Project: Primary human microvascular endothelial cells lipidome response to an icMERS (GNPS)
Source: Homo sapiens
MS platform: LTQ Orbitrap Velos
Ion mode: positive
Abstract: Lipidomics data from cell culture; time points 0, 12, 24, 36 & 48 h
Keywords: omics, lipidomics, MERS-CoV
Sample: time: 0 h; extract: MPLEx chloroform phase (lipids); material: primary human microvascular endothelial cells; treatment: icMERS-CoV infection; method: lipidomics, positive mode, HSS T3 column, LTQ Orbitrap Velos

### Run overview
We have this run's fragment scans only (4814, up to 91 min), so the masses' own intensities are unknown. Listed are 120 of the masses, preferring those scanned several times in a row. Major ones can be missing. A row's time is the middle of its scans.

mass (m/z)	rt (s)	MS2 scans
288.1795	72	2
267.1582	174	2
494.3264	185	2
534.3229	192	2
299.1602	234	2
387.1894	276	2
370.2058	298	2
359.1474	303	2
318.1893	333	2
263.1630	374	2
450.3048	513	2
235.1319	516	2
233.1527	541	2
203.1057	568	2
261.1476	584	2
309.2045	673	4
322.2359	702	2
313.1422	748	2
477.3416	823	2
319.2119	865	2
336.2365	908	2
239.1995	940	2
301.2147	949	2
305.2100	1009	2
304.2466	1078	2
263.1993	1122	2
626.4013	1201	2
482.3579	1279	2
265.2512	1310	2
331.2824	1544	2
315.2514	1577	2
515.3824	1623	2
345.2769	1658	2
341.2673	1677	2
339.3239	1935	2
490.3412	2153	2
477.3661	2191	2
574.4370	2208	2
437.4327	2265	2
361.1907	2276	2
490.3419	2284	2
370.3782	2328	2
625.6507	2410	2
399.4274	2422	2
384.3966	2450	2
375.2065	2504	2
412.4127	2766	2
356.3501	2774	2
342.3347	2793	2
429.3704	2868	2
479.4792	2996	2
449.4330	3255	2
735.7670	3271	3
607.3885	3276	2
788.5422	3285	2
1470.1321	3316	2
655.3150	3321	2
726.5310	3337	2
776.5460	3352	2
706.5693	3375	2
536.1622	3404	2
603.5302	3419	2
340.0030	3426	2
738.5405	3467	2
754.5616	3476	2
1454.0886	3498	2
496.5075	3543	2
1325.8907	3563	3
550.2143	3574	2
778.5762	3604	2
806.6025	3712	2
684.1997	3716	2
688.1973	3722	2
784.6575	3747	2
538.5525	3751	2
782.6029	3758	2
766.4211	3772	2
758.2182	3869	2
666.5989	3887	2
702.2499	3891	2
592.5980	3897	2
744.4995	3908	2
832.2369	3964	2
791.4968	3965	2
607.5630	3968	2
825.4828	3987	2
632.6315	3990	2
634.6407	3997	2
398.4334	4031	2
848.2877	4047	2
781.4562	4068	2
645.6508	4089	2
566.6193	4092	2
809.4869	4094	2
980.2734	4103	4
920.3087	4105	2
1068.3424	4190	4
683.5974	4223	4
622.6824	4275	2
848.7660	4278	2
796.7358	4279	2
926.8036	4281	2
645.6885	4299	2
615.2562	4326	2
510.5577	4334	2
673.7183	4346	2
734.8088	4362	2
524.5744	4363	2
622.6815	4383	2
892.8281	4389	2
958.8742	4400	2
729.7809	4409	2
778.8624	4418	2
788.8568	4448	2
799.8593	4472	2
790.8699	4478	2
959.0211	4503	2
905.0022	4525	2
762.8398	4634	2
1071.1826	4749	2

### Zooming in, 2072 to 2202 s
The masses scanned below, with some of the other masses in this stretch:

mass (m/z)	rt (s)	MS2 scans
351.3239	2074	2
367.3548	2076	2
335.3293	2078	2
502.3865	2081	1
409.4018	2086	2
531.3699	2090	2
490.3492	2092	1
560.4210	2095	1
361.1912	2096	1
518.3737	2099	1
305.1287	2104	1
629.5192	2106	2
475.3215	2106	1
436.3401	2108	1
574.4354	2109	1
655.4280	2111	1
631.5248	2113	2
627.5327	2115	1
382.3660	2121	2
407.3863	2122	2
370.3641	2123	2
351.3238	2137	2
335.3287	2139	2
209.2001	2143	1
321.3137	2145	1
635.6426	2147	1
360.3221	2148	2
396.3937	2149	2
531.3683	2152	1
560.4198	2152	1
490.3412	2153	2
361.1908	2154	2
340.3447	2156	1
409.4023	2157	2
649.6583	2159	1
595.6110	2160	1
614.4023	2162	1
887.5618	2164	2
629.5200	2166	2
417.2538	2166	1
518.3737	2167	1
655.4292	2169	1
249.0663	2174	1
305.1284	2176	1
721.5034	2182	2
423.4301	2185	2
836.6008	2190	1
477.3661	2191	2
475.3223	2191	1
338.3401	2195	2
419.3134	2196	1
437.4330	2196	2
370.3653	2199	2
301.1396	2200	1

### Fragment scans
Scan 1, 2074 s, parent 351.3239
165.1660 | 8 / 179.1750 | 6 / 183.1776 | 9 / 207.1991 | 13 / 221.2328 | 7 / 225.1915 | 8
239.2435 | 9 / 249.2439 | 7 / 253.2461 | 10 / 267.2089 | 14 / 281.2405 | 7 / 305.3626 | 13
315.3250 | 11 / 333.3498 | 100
Composition C23H43O2+; not identified further. A better scan would help confirm this. Much of the strong signal is not assigned to this ion.

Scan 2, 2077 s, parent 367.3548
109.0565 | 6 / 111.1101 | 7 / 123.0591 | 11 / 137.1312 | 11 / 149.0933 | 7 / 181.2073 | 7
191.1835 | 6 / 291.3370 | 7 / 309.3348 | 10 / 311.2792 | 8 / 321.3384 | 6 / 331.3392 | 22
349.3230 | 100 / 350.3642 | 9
Composition C24H47O2+; not identified further. A better scan would help confirm this. Much of the strong signal is not assigned to this ion.

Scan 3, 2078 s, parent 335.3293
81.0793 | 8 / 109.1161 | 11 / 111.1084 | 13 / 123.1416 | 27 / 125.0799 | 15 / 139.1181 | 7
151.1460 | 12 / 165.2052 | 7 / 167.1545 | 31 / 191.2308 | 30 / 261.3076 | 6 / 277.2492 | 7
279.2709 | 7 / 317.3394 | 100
Composition C23H43O+; not identified further. A better scan would help confirm this. Much of the strong signal is not assigned to this ion.

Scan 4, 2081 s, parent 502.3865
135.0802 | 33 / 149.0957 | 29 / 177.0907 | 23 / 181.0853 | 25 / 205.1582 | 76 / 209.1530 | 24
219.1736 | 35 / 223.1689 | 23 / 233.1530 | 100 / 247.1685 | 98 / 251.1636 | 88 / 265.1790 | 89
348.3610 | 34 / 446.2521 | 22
Formula candidates: C31H52NO4+ 0.88. If C31H52NO4+: fragment formulas: 348.3610 C24H46N+, 265.1790 C16H25O3+, 251.1636 C15H23O3+, 247.1685 C16H23O2+, 233.1530 C15H21O2+, 223.1689 C14H23O2+, 219.1736 C15H23O+, 209.1530 C13H21O2+, 205.1582 C14H21O+, 181.0853 C10H13O3+, 177.0907 C11H13O2+, 149.0957 C10H13O+, 135.0802 C9H11O+. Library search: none.

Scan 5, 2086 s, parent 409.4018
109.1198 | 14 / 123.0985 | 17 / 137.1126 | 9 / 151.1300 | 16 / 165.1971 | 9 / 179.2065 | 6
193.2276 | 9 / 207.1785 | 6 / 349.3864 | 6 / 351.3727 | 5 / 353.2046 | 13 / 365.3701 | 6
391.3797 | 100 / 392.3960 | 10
Composition C27H53O2+; not identified further. A better scan would help confirm this. Much of the strong signal is not assigned to this ion.

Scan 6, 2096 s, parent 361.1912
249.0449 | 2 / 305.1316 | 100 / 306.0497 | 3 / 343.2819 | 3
Tentative composition C21H30O3P+. A better scan would help confirm this.

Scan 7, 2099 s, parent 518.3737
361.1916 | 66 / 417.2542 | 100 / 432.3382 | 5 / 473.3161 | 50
Precursor loses C2H7N to 473.3161. Formula candidates: C31H53NO3P+ 0.24. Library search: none.

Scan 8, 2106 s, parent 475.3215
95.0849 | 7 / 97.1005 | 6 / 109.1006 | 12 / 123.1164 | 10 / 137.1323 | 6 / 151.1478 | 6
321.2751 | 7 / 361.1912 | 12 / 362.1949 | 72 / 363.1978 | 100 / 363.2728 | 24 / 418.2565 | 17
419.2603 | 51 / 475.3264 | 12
Precursor loses C4H8 to 419.2603. By mass alone: 151.1478 C11H19+, 137.1323 C10H17+, 123.1164 C9H15+, 109.1006 C8H13+, 97.1005 C7H13+, 95.0849 C7H11+. Formula: undetermined. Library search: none.

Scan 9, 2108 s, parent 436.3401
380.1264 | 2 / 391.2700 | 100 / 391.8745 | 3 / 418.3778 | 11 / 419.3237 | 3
Composition C26H46NO4+; not identified further.

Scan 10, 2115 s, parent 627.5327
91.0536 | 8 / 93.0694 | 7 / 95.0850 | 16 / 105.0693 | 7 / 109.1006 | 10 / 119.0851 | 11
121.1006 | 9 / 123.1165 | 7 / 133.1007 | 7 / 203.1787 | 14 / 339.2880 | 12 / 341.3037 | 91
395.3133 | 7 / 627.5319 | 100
Tentative composition C41H71O4+.
Annotated peaks: 91.0536 = C7H7+; 93.0694 = C7H9+; 95.0850 = C7H11+; 105.0693 = C8H9+; 109.1006 = C8H13+; 119.0851 = C9H11+; 121.1006 = C9H13+; 123.1165 = C9H15+; 133.1007 = C10H13+; 203.1787 = C15H23+; 339.2880 = C21H39O3+; 341.3037 = C21H41O3+; 395.3133 = C24H43O4+; 627.5319 = C41H71O4+ (precursor)

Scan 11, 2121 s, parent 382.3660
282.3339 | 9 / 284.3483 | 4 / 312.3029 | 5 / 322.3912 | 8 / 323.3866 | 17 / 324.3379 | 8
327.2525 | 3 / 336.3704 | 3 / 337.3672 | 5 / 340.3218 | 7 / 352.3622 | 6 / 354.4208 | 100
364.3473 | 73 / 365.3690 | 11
Tentative composition C24H48NO2+. Much of the strong signal is not assigned to this ion.

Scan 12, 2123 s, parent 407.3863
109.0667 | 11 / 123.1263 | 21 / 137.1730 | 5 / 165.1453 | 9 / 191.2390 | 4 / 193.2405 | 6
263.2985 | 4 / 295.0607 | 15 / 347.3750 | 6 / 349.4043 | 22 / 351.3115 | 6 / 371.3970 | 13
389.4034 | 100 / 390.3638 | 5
Composition C27H51O2+; not identified further. A better scan would help confirm this. Much of the strong signal is not assigned to this ion.

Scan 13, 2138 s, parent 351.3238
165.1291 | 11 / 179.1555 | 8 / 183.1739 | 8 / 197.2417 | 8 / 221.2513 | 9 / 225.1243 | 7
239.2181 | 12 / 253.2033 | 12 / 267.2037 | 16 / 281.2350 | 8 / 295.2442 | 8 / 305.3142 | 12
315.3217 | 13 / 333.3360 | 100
Composition C23H43O2+; not identified further. A better scan would help confirm this. Much of the strong signal is not assigned to this ion.

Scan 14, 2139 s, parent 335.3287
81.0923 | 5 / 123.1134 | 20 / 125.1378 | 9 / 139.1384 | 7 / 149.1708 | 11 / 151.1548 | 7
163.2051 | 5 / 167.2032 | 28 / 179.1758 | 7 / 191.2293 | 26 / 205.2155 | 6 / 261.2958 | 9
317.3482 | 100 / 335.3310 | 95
Composition C23H43O+; not identified further. A better scan would help confirm this. Much of the strong signal is not assigned to this ion.

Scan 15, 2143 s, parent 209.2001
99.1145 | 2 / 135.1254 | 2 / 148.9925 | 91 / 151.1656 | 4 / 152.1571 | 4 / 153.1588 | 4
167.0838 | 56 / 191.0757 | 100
Composition C13H25N2+; not identified further. A better scan would help confirm this. Much of the strong signal is not assigned to this ion.

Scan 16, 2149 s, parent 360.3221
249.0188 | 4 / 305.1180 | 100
Tentative composition C22H43NNaO+. This ion alone may not settle the call. Much of the strong signal is not assigned to this ion.

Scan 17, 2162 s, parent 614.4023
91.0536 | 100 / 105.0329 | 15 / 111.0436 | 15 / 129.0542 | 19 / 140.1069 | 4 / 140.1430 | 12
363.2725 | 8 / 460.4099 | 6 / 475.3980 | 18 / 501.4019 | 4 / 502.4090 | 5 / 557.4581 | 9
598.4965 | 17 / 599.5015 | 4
Tentative composition C36H56NO7+.
Annotated peaks: 91.0536 = C7H7+; 105.0329 = C7H5O+; 111.0436 = C6H7O2+; 129.0542 = C6H9O3+; 363.2725 = C19H39O6+; 475.3980 = C30H53NO3+•
Possible structures for C36H52O7 [M+NH4]+ (probability): CC(C)CCCCCCCCCCCCC(=O)OCC(O)C1OC(c2ccccc2)OC2COC(c3ccccc3)OC21 (0.07); CCCCCCCCCCCCCCCC(=O)OCC(O)C1OC(c2ccccc2)OC2COC(c3ccccc3)OC21 (0.05); not listed (0.88)

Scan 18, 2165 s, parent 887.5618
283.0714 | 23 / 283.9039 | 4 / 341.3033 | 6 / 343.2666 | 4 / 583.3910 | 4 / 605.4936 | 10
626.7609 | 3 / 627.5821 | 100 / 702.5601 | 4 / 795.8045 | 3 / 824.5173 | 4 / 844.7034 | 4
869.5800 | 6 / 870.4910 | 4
C45H85NaO13P+; most likely C45H85O13P as [M+Na]+. No structure assigned. A better scan would help confirm this.
Annotated peaks: 341.3033 = C21H41O3+; 605.4936 = C34H69O8+

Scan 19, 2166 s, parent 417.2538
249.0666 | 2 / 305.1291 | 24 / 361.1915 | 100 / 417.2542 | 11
C25H38O3P+; most likely C25H37O3P as [M+H]+. No structure assigned.
Annotated peaks: 305.1291 = C17H22O3P+; 361.1915 = C21H30O3P+ (C4H8 lost); 417.2542 = C25H38O3P+ (precursor)
Possible structures for C25H37O3P [M+H]+ (probability): CC(C)(C)c1ccc(OP(C)(=O)Oc2ccc(C(C)(C)C)cc2C(C)(C)C)cc1 (in silico) (0.08); Cc1ccc(OP(O)Oc2ccc(C(C)(C)C)cc2C(C)(C)C)c(C(C)(C)C)c1 (0.05); Cc1cc(C(C)(C)C)ccc1OP(O)Oc1ccc(C(C)(C)C)cc1C(C)(C)C (0.04); not listed (0.83)

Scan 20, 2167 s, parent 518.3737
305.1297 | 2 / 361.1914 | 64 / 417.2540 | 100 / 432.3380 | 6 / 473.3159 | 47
Precursor loses C2H7N to 473.3159. Formula candidates: C31H53NO3P+ 0.26. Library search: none.

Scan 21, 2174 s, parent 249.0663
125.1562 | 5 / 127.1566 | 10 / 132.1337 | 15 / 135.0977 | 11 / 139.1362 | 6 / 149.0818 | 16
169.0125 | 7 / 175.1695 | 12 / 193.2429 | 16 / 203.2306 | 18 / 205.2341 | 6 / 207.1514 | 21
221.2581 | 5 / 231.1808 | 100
Composition C13H14O3P+; not identified further. A better scan would help confirm this.

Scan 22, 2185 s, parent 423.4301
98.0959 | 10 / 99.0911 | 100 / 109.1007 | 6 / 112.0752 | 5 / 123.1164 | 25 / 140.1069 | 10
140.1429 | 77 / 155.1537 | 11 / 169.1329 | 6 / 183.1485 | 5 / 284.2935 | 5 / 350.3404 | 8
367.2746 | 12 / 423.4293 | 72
Tentatively N-(2,2,6,6-tetramethylpiperidin-4-yl)octadecanamide, CCCCCCCCCCCCCCCCCC(=O)NC1CC(C)(C)NC(C)(C)C1 or a related isomer (C27H54N2O, [M+H]+).
Annotated peaks: 98.0959 = C6H12N+; 99.0911 = C5H11N2+; 109.1007 = C8H13+; 112.0752 = C6H10NO+; 123.1164 = C9H15+; 140.1069 = C8H14NO+; 140.1429 = C9H18N+; 155.1537 = C9H19N2+; 169.1329 = C9H17N2O+; 183.1485 = C10H19N2O+; 284.2935 = C18H38NO+; 350.3404 = C23H44NO+ (C4H11N lost); 423.4293 = C27H55N2O+ (precursor)

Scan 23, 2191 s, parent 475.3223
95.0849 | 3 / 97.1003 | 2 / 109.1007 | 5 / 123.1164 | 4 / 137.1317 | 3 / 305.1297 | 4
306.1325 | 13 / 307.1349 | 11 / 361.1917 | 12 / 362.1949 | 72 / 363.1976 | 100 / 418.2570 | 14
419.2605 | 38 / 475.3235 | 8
Precursor loses C4H8 to 419.2605. By mass alone: 109.1007 C8H13+. Formula: undetermined. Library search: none.

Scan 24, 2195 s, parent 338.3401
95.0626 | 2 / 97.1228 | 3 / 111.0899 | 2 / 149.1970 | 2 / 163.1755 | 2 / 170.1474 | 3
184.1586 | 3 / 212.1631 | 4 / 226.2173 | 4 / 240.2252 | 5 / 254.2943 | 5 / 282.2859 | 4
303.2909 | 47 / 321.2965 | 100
Composition C22H44NO+; not identified further. A better scan would help confirm this. Much of the strong signal is not assigned to this ion.

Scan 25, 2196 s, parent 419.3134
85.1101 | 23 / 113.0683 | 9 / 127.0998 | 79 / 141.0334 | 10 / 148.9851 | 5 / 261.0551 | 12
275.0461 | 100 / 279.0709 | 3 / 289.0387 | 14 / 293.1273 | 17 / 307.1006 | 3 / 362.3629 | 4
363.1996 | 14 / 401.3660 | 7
Tentative composition C26H43O4+. A better scan would help confirm this. Much of the strong signal is not assigned to this ion.

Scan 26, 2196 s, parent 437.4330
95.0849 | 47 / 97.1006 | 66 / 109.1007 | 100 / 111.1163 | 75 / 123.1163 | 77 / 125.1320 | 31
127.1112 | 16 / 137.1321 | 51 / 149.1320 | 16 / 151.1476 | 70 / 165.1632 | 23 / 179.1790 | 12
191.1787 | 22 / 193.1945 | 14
C29H57O2+; most likely C29H56O2 as [M+H]+. No structure assigned.
Annotated peaks: 95.0849 = C7H11+; 97.1006 = C7H13+; 109.1007 = C8H13+; 111.1163 = C8H15+; 123.1163 = C9H15+; 125.1320 = C9H17+; 127.1112 = C8H15O+; 137.1321 = C10H17+; 149.1320 = C11H17+; 151.1476 = C11H19+; 165.1632 = C12H21+; 179.1790 = C13H23+; 191.1787 = C14H23+; 193.1945 = C14H25+

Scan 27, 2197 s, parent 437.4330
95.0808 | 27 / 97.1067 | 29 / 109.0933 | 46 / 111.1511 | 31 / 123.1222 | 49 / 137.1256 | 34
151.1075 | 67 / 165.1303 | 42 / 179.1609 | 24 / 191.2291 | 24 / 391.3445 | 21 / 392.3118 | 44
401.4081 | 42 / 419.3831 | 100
Composition C29H57O2+; not identified further. A better scan would help confirm this. Much of the strong signal is not assigned to this ion.

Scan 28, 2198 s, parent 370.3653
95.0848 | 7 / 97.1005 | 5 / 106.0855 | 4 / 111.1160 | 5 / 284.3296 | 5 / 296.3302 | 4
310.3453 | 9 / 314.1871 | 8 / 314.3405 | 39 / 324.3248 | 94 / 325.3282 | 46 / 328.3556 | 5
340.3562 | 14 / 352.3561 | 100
Tentative composition C23H48NO2+. A better scan would help confirm this.
Annotated peaks: 95.0848 = C7H11+; 97.1005 = C7H13+; 111.1160 = C8H15+; 284.3296 = C19H42N+ (C4H6O2 lost); 296.3302 = C20H42N+ (C3H6O2 lost); 310.3453 = C21H44N+ (C2H4O2 lost); 314.3405 = C20H44NO+ (C3H4O lost); 324.3248 = C21H42NO+ (C2H6O lost); 328.3556 = C21H46NO+ (C2H2O lost); 340.3562 = C22H46NO+ (CH2O lost); 352.3561 = C23H46NO+ (H2O lost)

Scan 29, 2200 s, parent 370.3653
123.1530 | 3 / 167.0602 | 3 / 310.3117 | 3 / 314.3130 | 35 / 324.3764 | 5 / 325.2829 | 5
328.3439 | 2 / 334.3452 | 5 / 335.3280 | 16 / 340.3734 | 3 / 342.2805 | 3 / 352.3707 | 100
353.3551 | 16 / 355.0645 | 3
Tentative composition C23H48NO2+. A better scan would help confirm this. Much of the strong signal is not assigned to this ion.

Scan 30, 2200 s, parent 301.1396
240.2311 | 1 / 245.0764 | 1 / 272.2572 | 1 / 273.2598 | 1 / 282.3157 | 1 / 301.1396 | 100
Tentative composition C16H22NaO4+.

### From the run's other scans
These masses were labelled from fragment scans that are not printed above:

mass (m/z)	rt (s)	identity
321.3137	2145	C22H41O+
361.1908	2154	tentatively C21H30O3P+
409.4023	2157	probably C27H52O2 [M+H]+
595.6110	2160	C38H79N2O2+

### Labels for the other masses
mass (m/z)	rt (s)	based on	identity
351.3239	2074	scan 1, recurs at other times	probably C23H43O2+ (the spectrum may be mixed) (perhaps background, or a peak's tail)
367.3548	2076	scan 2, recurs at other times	probably C24H47O2+ (the spectrum may be mixed) (perhaps background, or a peak's tail)
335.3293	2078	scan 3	probably C23H43O+ (the spectrum may be mixed)
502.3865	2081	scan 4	no label
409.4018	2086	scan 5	probably C27H53O2+ (the spectrum may be mixed)
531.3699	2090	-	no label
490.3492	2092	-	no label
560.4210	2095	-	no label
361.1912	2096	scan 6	tentatively C21H30O3P+
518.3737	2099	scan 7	no label
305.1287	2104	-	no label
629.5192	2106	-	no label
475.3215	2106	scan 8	no label
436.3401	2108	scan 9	probably C26H46NO4+
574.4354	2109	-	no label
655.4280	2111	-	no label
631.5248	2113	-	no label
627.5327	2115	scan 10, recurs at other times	tentatively C41H71O4+ (perhaps background, or a peak's tail)
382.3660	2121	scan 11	tentatively C24H48NO2+ (the spectrum may be mixed)
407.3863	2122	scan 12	probably C27H51O2+ (the spectrum may be mixed)
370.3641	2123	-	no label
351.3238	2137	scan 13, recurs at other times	probably C23H43O2+ (the spectrum may be mixed) (perhaps background, or a peak's tail)
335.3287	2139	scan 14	probably C23H43O+ (the spectrum may be mixed)
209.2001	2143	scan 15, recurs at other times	probably C13H25N2+ (the spectrum may be mixed) (perhaps background, or a peak's tail)
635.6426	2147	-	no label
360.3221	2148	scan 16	tentatively C22H43NNaO+ (the spectrum may be mixed)
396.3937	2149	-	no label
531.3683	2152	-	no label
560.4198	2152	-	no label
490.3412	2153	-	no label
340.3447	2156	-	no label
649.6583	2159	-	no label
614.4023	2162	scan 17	tentatively C36H56NO7+
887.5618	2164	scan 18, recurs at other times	probably C45H85O13P [M+Na]+ (perhaps background, or a peak's tail)
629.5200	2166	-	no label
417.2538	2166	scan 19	probably C25H37O3P [M+H]+
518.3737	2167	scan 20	no label
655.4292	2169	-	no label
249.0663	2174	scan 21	probably C13H14O3P+
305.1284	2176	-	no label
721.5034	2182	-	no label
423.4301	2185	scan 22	tentatively N-(2,2,6,6-tetramethylpiperidin-4-yl)octadecanamide or an isomer, C27H54N2O [M+H]+, usually a lab contaminant
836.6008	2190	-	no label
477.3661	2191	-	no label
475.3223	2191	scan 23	no label
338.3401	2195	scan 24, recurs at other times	probably C22H44NO+ (the spectrum may be mixed) (perhaps background, or a peak's tail)
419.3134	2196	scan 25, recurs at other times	tentatively C26H43O4+ (the spectrum may be mixed) (perhaps background, or a peak's tail)
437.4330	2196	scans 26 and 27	probably C29H56O2 [M+H]+
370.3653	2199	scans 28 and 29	tentatively C23H48NO2+
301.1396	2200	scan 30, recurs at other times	tentatively C16H22NaO4+ (perhaps background, or a peak's tail)